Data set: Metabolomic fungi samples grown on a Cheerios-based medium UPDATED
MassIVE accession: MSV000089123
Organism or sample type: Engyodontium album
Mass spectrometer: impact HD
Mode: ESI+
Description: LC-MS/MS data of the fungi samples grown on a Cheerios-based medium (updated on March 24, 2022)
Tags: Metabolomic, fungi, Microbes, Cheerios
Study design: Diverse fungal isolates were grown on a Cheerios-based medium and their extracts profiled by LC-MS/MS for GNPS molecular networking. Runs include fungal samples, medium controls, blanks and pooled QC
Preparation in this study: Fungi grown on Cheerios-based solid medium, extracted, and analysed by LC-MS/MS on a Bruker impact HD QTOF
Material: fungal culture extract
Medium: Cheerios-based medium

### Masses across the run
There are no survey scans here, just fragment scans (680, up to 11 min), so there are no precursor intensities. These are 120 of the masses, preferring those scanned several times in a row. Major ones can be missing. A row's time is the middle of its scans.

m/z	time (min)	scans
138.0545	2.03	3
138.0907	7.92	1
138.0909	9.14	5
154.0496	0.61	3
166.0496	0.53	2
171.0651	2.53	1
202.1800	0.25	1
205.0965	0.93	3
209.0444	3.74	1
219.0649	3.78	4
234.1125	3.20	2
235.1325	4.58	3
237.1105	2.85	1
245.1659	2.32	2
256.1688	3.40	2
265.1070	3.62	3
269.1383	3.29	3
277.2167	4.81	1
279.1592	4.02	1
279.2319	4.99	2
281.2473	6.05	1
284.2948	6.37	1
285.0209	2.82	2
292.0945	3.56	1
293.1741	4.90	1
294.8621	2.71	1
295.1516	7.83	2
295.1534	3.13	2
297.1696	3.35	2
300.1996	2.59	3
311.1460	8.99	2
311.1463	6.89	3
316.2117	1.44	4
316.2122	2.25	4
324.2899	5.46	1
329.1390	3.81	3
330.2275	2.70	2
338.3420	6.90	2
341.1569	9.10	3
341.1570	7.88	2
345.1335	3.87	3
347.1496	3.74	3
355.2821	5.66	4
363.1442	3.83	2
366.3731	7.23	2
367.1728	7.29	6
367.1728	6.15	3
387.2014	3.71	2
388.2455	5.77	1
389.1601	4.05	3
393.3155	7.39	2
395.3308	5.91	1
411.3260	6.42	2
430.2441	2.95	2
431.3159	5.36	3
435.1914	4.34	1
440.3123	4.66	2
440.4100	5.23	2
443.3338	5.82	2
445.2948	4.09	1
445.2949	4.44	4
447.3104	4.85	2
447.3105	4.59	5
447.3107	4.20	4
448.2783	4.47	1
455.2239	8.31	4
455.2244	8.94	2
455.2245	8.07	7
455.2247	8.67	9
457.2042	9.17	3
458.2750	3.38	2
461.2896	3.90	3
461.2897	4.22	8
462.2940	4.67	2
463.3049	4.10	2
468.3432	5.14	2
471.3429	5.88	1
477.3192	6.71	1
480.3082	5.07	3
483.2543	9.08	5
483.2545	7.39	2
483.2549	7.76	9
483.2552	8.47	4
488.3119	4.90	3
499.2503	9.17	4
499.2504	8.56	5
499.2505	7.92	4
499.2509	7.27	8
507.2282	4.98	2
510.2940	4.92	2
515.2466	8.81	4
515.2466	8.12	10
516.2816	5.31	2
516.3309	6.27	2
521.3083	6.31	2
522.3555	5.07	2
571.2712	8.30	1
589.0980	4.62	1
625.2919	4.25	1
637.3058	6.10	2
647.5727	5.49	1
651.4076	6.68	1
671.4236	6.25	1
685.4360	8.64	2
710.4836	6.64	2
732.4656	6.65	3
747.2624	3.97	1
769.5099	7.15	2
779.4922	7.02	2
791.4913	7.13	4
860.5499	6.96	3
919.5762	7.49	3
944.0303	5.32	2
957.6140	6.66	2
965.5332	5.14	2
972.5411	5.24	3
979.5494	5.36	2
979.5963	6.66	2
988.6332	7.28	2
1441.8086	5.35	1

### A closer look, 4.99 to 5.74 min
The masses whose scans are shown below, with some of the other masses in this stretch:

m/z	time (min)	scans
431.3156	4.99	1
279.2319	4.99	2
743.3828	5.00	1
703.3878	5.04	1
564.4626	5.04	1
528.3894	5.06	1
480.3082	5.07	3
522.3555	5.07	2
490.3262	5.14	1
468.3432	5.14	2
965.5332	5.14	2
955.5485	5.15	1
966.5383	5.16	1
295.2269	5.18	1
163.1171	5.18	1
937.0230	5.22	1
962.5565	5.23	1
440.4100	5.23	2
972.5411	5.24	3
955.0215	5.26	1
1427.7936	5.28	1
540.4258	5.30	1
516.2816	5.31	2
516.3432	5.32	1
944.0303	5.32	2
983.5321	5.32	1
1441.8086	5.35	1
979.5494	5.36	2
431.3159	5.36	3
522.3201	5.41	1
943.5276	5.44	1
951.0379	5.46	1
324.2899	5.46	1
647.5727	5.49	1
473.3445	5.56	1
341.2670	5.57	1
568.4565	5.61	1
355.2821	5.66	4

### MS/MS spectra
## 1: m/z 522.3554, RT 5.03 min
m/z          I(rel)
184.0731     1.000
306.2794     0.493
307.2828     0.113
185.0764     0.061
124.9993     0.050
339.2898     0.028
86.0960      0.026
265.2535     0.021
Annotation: Composition C26H53NO7P+; not identified further. Confidence 1.00. Likely class: Glycerophospholipids.
Peaks:
- 306.2794 = C20H36NO+
- 184.0731 = C5H15NO4P+
- 124.9993 = C2H6O4P+

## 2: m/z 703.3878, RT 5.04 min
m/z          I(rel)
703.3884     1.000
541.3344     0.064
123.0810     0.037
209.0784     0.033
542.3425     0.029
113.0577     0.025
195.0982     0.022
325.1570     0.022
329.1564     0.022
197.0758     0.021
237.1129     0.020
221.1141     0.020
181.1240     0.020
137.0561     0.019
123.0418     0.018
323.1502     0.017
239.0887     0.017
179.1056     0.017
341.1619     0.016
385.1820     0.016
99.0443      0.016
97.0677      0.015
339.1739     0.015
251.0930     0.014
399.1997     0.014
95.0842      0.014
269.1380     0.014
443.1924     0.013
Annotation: Mass differences fit C6H10O5 to 541.3344. Low-mass fragments fit 99.0443 C5H7O2+.

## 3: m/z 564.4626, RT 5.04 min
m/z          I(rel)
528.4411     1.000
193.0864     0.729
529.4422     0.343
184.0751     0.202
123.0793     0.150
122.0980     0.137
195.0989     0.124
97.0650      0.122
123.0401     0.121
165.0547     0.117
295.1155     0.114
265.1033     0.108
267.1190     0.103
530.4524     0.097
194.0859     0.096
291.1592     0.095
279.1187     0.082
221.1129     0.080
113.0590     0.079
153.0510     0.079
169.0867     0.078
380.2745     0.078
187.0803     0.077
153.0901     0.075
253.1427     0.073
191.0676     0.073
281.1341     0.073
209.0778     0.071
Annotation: Tentative composition C34H62NO5+.

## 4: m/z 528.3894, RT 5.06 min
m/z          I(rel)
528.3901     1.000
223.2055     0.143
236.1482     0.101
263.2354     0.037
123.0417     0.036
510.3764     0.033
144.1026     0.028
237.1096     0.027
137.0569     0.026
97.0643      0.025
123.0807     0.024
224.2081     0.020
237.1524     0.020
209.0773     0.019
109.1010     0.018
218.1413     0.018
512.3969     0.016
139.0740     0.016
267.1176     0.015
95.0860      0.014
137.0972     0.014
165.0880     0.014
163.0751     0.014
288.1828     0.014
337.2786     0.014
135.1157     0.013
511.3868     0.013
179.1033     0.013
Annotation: Tentative composition C29H54NO7+. Confidence 0.86.
Peaks:
- 528.3901 = precursor
- 510.3764 = C29H52NO6+ loss of H2O
- 263.2354 = C18H31O+
- 236.1482 = C10H22NO5+
- 223.2055 = C15H27O+
- 163.0751 = C10H11O2+
- 139.0740 = C8H11O2+
- 135.1157 = C10H15+
- 109.1010 = C8H13+
- 97.0643 = C6H9O+
- 95.0860 = C7H11+

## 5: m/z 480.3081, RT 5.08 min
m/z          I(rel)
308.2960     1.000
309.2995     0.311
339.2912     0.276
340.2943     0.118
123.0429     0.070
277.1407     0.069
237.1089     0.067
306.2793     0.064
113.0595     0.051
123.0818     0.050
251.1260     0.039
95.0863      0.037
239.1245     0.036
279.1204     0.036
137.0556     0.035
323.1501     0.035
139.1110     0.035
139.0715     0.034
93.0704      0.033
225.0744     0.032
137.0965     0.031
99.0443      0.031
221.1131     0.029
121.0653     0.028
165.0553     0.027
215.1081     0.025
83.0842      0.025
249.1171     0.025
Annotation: Composition C23H47NO7P+; not identified further. This scan alone may not settle the call.

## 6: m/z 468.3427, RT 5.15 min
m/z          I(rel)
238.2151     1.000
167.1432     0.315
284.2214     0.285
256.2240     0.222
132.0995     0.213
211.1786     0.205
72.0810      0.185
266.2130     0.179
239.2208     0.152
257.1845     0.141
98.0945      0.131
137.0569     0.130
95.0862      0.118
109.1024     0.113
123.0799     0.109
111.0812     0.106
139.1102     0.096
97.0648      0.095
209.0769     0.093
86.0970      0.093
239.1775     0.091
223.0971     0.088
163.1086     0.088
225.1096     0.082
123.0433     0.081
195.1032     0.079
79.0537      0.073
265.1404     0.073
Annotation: Tentative composition C25H46N3O5+. Confidence 0.58.
Structure candidates, most likely first:
- Beauveriolide VIII, CCCCCCC(C)C1CC(=O)NC(C(C)C)C(=O)NC(C)C(=O)NC(C(C)CC)C(=O)O1 as [M+H]+ (0.22)
- Beauverolide P, CCCCCCC(C)C1CC(=O)NC(C(C)C)C(=O)NC(C)C(=O)NC(CC(C)C)C(=O)O1 as [M+H]+ (0.16)
- CCOC(=O)CC(O)C(CC(C)C)NC(=O)C(NC(=O)C(NC(=O)CC(C)C)C(C)C)C(C)C as [M+H-H2O]+ (0.06)
- other (0.56)
Peaks:
- 284.2214 = C16H30NO3+
- 257.1845 = C13H25N2O3+
- 239.1775 = C18H23+
- 238.2151 = C15H28NO+
- 167.1432 = C11H19O+
- 97.0648 = C6H9O+
- 95.0862 = C7H11+
- 86.0970 = C5H12N+
- 79.0537 = C6H7+
- 72.0810 = C4H10N+

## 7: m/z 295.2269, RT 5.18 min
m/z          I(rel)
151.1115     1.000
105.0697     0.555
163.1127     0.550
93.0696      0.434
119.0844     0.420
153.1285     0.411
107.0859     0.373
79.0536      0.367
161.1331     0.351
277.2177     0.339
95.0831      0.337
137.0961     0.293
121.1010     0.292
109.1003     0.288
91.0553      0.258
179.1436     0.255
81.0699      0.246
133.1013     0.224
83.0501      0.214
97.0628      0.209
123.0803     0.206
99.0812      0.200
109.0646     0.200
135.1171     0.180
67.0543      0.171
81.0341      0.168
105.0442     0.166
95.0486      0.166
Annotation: Likely formula C18H30O3 ([M+H]+, ion C18H31O3+). Confidence 0.80.
Peaks:
- 151.1115 = C10H15O+
- 137.0961 = C9H13O+
- 135.1171 = C10H15+
- 133.1013 = C10H13+
- 121.1010 = C9H13+
- 119.0844 = C9H11+
- 109.1003 = C8H13+
- 109.0646 = C7H9O+
- 107.0859 = C8H11+
- 105.0697 = C8H9+
- 95.0486 = C6H7O+
- 93.0696 = C7H9+
- 81.0699 = C6H9+
- 81.0341 = C5H5O+
- 79.0536 = C6H7+
- 67.0543 = C5H7+

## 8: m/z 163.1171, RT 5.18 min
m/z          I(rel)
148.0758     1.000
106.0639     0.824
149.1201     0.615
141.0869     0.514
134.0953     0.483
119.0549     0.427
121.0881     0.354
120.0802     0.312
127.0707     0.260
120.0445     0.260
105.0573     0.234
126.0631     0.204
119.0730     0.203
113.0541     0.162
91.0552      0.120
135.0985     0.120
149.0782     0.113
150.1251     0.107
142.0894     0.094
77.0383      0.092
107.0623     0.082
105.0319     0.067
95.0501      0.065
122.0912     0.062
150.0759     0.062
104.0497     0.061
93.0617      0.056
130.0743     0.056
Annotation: Unknown.

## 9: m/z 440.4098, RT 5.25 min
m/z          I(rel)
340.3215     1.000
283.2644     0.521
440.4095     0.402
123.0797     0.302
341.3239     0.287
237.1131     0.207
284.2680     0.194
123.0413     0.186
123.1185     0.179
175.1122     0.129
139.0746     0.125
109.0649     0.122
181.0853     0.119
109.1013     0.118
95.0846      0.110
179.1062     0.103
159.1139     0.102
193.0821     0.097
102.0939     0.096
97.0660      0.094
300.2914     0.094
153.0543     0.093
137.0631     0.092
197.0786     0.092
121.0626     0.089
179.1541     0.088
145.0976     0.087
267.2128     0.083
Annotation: Tentative composition C27H54NO3+. Confidence 0.77.
Peaks:
- 440.4095 = precursor
- 340.3215 = C21H42NO2+
- 179.1062 = C11H15O2+
- 175.1122 = C12H15O+
- 139.0746 = C8H11O2+
- 109.1013 = C8H13+
- 109.0649 = C7H9O+
- 95.0846 = C7H11+

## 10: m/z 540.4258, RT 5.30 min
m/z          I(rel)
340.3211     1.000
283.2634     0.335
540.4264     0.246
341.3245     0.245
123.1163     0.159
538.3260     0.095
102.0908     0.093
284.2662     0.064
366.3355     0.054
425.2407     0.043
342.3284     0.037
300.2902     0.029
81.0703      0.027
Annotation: Likely formula C31H57NO6 ([M+H]+, ion C31H58NO6+). Confidence 0.81. Likely class: Fatty Acyls.
Structure candidates for C31H57NO6 [M+H]+, most likely first:
- CCCCCCCCCCCCCCCC(=O)OCCN1C(C)(C)CC(OC(=O)CCC(=O)O)CC1(C)C (in silico) (0.23)
- other (0.77)
Peaks:
- 540.4264 = precursor
- 366.3355 = C23H44NO2+
- 340.3211 = C21H42NO2+
- 283.2634 = C18H35O2+
- 123.1163 = C9H15+
- 102.0908 = C5H12NO+

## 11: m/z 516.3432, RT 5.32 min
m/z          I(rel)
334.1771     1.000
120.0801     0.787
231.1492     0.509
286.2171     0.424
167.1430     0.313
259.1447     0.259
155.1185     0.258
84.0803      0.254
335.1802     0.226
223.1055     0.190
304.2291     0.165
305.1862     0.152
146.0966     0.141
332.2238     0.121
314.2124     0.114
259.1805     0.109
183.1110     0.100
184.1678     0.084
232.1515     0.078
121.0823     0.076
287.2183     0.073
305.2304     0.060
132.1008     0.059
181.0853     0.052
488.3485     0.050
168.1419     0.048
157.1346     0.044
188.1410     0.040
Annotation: Tentative composition C29H46N3O5+. Confidence 0.83.
Structure candidates for C29H45N3O5 [M+H]+, most likely first:
- Beauverolide-La, CCCCCCC(C)C1CC(=O)NC(Cc2ccccc2)C(=O)NC(C)C(=O)NC(C(C)CC)C(=O)O1 (0.10)
- Beauverolide L, CCCCCCC(C)C1CC(=O)NC(Cc2ccccc2)C(=O)NC(C)C(=O)NC(CC(C)C)C(=O)O1 (0.08)
- other (0.82)
Peaks:
- 488.3485 = C28H46N3O4+ loss of CO
- 334.1771 = C19H26O5+•
- 305.1862 = C17H25N2O3+
- 286.2171 = C19H28NO+
- 259.1805 = C16H23N2O+
- 231.1492 = C14H19N2O+
- 181.0853 = C10H13O3+
- 167.1430 = C11H19O+
- 146.0966 = C10H12N+
- 132.1008 = C6H14NO2+
- 120.0801 = C8H10N+
- 84.0803 = C5H10N+

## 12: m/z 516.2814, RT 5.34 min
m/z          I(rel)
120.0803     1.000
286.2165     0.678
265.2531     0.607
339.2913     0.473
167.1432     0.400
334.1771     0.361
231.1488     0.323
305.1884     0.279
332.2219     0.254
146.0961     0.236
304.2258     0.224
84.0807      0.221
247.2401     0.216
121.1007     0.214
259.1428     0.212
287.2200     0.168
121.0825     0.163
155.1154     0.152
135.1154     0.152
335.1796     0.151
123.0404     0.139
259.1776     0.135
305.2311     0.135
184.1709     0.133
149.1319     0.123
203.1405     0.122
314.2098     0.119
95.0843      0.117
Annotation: Likely formula C26H37N5O6 ([M+H]+, ion C26H38N5O6+). This scan alone may not settle the call. Confidence 0.83.
Peaks:
- 339.2913 = C24H37N+•
- 332.2219 = C20H30NO3+
- 314.2098 = C20H28NO2+
- 305.1884 = C22H25O+
- 304.2258 = C19H30NO2+
- 286.2165 = C19H28NO+
- 265.2531 = C18H33O+
- 259.1428 = C15H19N2O2+
- 247.2401 = C18H31+
- 231.1488 = C14H19N2O+
- 203.1405 = C12H17N3+•
- 167.1432 = C11H19O+
- 149.1319 = C11H17+
- 146.0961 = C10H12N+
- 135.1154 = C10H15+
- 121.1007 = C9H13+
- 120.0803 = C8H10N+
- 95.0843 = C7H11+
- 84.0807 = C5H10N+

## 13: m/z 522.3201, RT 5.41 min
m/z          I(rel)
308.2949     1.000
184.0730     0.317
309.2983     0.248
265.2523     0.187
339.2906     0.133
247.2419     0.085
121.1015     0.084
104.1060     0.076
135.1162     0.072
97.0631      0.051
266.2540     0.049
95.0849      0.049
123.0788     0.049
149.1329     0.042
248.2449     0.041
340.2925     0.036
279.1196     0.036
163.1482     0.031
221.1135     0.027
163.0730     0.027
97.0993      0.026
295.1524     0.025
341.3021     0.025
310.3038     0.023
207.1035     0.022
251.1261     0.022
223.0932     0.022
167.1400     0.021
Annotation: Likely formula C25H48NO8P ([M+H]+, ion C25H49NO8P+). Confidence 0.80.
Structure candidates for C25H48NO8P [M+H]+, most likely first:
- CCCCCCC=CCCCCCCCCCC(=O)NCCOP(=O)(O)OCC(O)COC(C)=O (0.22)
- CCCCCCCCC=CCCCCCCCC(=O)NCCOP(=O)(O)OCC(O)COC(C)=O (0.19)
- other (0.59)
Peaks:
- 339.2906 = C24H37N+•
- 308.2949 = C20H38NO+
- 265.2523 = C18H33O+
- 247.2419 = C18H31+
- 184.0730 = C5H15NO4P+
- 149.1329 = C11H17+
- 135.1162 = C10H15+
- 121.1015 = C9H13+
- 104.1060 = C5H14NO+
- 95.0849 = C7H11+

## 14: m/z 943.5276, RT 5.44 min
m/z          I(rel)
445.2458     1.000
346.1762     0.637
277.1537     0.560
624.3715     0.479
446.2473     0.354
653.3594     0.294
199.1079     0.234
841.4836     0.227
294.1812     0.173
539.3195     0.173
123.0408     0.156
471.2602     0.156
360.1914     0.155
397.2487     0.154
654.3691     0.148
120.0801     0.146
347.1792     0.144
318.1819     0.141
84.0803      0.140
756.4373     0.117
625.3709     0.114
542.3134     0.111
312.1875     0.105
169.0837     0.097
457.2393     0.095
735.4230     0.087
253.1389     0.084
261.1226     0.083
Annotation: Low-mass fragments fit 120.0801 C8H10N+, 84.0803 C5H10N+.

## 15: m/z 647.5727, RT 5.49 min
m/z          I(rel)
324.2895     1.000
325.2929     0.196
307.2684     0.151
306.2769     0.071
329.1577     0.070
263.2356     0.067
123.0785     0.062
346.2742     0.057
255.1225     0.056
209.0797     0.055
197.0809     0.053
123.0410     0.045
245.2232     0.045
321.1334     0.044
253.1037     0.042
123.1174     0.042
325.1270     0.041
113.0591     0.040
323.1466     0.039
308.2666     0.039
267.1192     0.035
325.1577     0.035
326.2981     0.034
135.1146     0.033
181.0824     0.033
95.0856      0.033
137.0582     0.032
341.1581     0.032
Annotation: Likely the lipid NAE 18:2 (C20H37NO2, [2M+H]+). Another ion of the same compound would help confirm this. Confidence 0.71.
Peaks:
- 346.2742 = C22H36NO2+
- 324.2895 = C20H38NO2+
- 306.2769 = C20H36NO+
- 263.2356 = C18H31O+
- 209.0797 = C11H13O4+
- 197.0809 = C10H13O4+
- 123.1174 = C9H15+
- 113.0591 = C6H9O2+

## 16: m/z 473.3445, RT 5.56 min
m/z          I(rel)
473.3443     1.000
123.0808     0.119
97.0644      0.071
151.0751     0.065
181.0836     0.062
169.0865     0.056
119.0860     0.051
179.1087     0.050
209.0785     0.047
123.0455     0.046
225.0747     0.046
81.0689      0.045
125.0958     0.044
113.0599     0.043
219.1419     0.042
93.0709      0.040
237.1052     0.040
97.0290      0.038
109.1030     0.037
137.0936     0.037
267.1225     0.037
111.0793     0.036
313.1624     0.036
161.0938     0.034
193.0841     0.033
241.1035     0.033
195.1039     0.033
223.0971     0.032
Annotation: Likely formula C24H50O7 ([M+Na]+, ion C24H50NaO7+). Another ion of the same compound would help confirm this. Confidence 0.73.
Peaks:
- 473.3443 = precursor
- 151.0751 = C9H11O2+
- 137.0936 = C7H14NaO+
- 125.0958 = C8H13O+
- 119.0860 = C9H11+
- 113.0599 = C6H9O2+
- 111.0793 = C7H11O+
- 97.0644 = C6H9O+
- 97.0290 = C5H5O2+
- 81.0689 = C6H9+

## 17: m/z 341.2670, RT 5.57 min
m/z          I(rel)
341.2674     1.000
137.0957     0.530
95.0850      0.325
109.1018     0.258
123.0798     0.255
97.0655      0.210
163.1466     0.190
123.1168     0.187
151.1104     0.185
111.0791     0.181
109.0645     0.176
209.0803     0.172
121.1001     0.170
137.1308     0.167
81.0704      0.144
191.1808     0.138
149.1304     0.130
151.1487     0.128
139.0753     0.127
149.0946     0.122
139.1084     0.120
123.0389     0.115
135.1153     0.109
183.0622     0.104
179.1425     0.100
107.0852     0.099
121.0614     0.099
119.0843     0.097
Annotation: Tentative composition C20H37O4+. This scan alone may not settle the call. Confidence 0.82.
Peaks:
- 341.2674 = precursor
- 179.1425 = C12H19O+
- 151.1104 = C10H15O+
- 139.0753 = C8H11O2+
- 137.0957 = C9H13O+
- 123.1168 = C9H15+
- 121.1001 = C9H13+
- 119.0843 = C9H11+
- 109.1018 = C8H13+
- 109.0645 = C7H9O+
- 107.0852 = C8H11+
- 97.0655 = C6H9O+
- 95.0850 = C7H11+
- 81.0704 = C6H9+

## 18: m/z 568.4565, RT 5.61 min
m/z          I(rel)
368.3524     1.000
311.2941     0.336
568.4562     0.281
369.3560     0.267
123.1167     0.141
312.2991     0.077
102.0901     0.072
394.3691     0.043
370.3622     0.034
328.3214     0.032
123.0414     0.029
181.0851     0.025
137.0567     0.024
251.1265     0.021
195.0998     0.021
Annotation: Likely formula C33H61NO6 ([M+H]+, ion C33H62NO6+). Confidence 0.83.
Structure candidates for C33H61NO6 [M+H]+, most likely first:
- CCCCCCCCCCCCCCCCCC(=O)OCCN1C(C)(C)CC(OC(=O)CCC(=O)O)CC1(C)C (in silico) (0.21)
- other (0.79)
Peaks:
- 568.4562 = precursor
- 368.3524 = C23H46NO2+
- 311.2941 = C20H39O2+
- 123.1167 = C9H15+
- 102.0901 = C5H12NO+

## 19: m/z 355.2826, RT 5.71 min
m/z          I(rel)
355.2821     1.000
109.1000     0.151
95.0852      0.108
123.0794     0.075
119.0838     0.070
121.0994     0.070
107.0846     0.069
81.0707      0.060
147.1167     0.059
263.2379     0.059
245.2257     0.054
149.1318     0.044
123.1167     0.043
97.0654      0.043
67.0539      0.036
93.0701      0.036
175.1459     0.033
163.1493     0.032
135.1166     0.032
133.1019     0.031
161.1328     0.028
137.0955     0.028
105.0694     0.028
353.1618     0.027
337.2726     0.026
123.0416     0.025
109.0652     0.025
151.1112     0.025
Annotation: Likely formula C21H38O4 ([M+H]+, ion C21H39O4+). Confidence 0.95.
Peaks:
- 355.2821 = precursor
- 337.2726 = C21H37O3+ loss of H2O
- 245.2257 = C18H29+
- 161.1328 = C12H17+
- 151.1112 = C10H15O+
- 149.1318 = C11H17+
- 147.1167 = C11H15+
- 137.0955 = C9H13O+
- 135.1166 = C10H15+
- 123.1167 = C9H15+
- 109.1000 = C8H13+
- 109.0652 = C7H9O+
- 107.0846 = C8H11+
- 105.0694 = C8H9+
- 97.0654 = C6H9O+
- 95.0852 = C7H11+
- 93.0701 = C7H9+
- 67.0539 = C5H7+

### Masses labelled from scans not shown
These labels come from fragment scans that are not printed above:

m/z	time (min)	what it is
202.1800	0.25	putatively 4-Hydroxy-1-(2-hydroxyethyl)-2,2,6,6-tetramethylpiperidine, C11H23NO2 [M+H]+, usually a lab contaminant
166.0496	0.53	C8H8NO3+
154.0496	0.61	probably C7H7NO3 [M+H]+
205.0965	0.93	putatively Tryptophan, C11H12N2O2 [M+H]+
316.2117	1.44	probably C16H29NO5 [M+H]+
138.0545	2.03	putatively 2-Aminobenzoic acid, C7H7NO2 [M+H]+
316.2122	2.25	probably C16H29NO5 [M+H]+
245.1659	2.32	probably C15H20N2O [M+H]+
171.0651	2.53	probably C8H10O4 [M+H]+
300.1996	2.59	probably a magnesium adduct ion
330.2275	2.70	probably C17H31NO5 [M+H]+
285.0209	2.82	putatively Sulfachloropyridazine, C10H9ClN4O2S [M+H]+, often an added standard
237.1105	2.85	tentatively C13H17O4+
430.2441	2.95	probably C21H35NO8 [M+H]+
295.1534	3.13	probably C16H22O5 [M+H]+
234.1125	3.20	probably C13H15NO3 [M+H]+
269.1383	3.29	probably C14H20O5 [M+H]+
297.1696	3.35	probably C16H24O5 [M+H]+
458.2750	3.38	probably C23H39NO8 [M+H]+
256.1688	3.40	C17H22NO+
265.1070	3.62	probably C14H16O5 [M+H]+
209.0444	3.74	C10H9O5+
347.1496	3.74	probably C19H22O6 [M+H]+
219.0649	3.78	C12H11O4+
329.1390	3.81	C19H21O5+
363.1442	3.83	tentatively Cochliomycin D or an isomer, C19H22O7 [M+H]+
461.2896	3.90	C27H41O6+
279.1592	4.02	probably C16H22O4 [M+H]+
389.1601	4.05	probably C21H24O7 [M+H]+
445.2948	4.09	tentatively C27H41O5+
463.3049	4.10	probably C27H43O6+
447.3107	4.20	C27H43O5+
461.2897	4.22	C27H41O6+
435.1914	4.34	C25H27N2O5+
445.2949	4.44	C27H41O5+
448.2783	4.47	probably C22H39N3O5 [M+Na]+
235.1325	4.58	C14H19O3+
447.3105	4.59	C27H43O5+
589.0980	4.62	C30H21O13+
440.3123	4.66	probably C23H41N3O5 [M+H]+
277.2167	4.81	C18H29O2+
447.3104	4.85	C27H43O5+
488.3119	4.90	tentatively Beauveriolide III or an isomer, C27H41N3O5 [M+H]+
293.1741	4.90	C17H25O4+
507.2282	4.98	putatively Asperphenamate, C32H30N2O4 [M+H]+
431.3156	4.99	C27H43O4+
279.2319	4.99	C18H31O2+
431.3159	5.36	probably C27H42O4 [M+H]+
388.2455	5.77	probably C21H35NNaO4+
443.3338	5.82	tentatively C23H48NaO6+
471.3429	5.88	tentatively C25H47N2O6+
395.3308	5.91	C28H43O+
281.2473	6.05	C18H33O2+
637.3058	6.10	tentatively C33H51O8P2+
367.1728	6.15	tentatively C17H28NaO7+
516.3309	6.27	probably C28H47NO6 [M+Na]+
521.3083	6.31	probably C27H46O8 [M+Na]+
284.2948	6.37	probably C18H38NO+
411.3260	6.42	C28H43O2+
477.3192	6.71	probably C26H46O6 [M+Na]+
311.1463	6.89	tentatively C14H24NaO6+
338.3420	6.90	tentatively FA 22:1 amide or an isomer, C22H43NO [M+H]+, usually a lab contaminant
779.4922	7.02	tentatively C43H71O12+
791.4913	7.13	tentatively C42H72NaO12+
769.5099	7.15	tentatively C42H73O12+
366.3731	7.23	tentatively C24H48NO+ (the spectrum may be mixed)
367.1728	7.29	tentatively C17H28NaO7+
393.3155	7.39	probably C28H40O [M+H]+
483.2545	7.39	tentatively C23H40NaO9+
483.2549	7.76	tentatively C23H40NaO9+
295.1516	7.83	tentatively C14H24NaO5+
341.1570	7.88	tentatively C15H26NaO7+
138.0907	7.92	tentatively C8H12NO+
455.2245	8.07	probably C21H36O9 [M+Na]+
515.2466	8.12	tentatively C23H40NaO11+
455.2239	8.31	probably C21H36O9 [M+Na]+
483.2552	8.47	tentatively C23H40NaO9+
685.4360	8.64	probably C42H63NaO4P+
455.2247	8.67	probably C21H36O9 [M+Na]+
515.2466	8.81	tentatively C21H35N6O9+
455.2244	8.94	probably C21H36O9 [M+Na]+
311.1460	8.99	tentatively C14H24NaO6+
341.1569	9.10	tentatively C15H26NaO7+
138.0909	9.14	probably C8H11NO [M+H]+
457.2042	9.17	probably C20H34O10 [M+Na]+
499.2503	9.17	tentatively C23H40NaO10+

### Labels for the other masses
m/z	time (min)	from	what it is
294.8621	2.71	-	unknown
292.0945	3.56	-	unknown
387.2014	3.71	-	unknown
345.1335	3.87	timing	probably [M+H-H2O]+ of the molecule that gives 363.1442 (tentatively Cochliomycin D or an isomer)
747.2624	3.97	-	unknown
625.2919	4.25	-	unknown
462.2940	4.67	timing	probably [M+Na]+ of the molecule that gives 440.3123 (C23H41N3O5)
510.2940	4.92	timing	probably [M+Na]+ of the molecule that gives 488.3119 (tentatively Beauveriolide III or an isomer)
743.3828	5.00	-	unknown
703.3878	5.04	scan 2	unknown
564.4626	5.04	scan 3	tentatively C34H62NO5+
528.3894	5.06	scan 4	tentatively C29H54NO7+
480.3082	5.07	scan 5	probably C23H47NO7P+
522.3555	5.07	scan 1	C26H53NO7P+
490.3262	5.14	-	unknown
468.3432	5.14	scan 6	tentatively C25H46N3O5+
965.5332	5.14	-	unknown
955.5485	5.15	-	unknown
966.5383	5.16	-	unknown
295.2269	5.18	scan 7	probably C18H30O3 [M+H]+
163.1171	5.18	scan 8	unknown
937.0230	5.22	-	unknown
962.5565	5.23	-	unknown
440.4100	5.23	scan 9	tentatively C27H54NO3+
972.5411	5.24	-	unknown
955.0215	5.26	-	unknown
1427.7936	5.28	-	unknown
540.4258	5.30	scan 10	probably C31H57NO6 [M+H]+
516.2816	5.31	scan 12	probably C26H37N5O6 [M+H]+
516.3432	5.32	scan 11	tentatively C29H46N3O5+
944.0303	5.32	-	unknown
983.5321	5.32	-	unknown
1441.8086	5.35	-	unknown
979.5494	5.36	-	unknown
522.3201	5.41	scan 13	probably C25H48NO8P [M+H]+
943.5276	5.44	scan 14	unknown
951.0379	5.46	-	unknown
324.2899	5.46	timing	probably [M+H]+ of the molecule that gives 647.5727 (likely NAE 18:2)
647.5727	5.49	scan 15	likely NAE 18:2, C20H37NO2 [2M+H]+
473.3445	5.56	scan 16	probably C24H50O7 [M+Na]+
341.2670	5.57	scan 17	tentatively C20H37O4+
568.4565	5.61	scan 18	probably C33H61NO6 [M+H]+
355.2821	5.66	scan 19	probably C21H38O4 [M+H]+
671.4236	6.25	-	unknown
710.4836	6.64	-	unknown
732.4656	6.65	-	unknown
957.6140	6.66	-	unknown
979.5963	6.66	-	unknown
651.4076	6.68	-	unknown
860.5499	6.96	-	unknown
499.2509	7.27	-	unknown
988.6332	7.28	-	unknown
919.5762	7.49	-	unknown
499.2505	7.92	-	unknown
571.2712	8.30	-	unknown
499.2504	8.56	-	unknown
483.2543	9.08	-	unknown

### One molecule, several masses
- At 3.83 min, 2 masses probably come from one molecule, tentatively Cochliomycin D or an isomer (C19H22O7): 363.1442 [M+H]+ and 345.1335 [M+H-H2O]+.
- At 4.66 min, 2 masses probably come from one molecule, C23H41N3O5: 440.3123 [M+H]+ and 462.2940 [M+Na]+.
- At 4.90 min, 2 masses probably come from one molecule, tentatively Beauveriolide III or an isomer (C27H41N3O5): 488.3119 [M+H]+ and 510.2940 [M+Na]+.
- At 5.49 min, 2 masses probably come from one molecule, likely NAE 18:2 (C20H37NO2): 647.5727 [2M+H]+ and 324.2899 [M+H]+.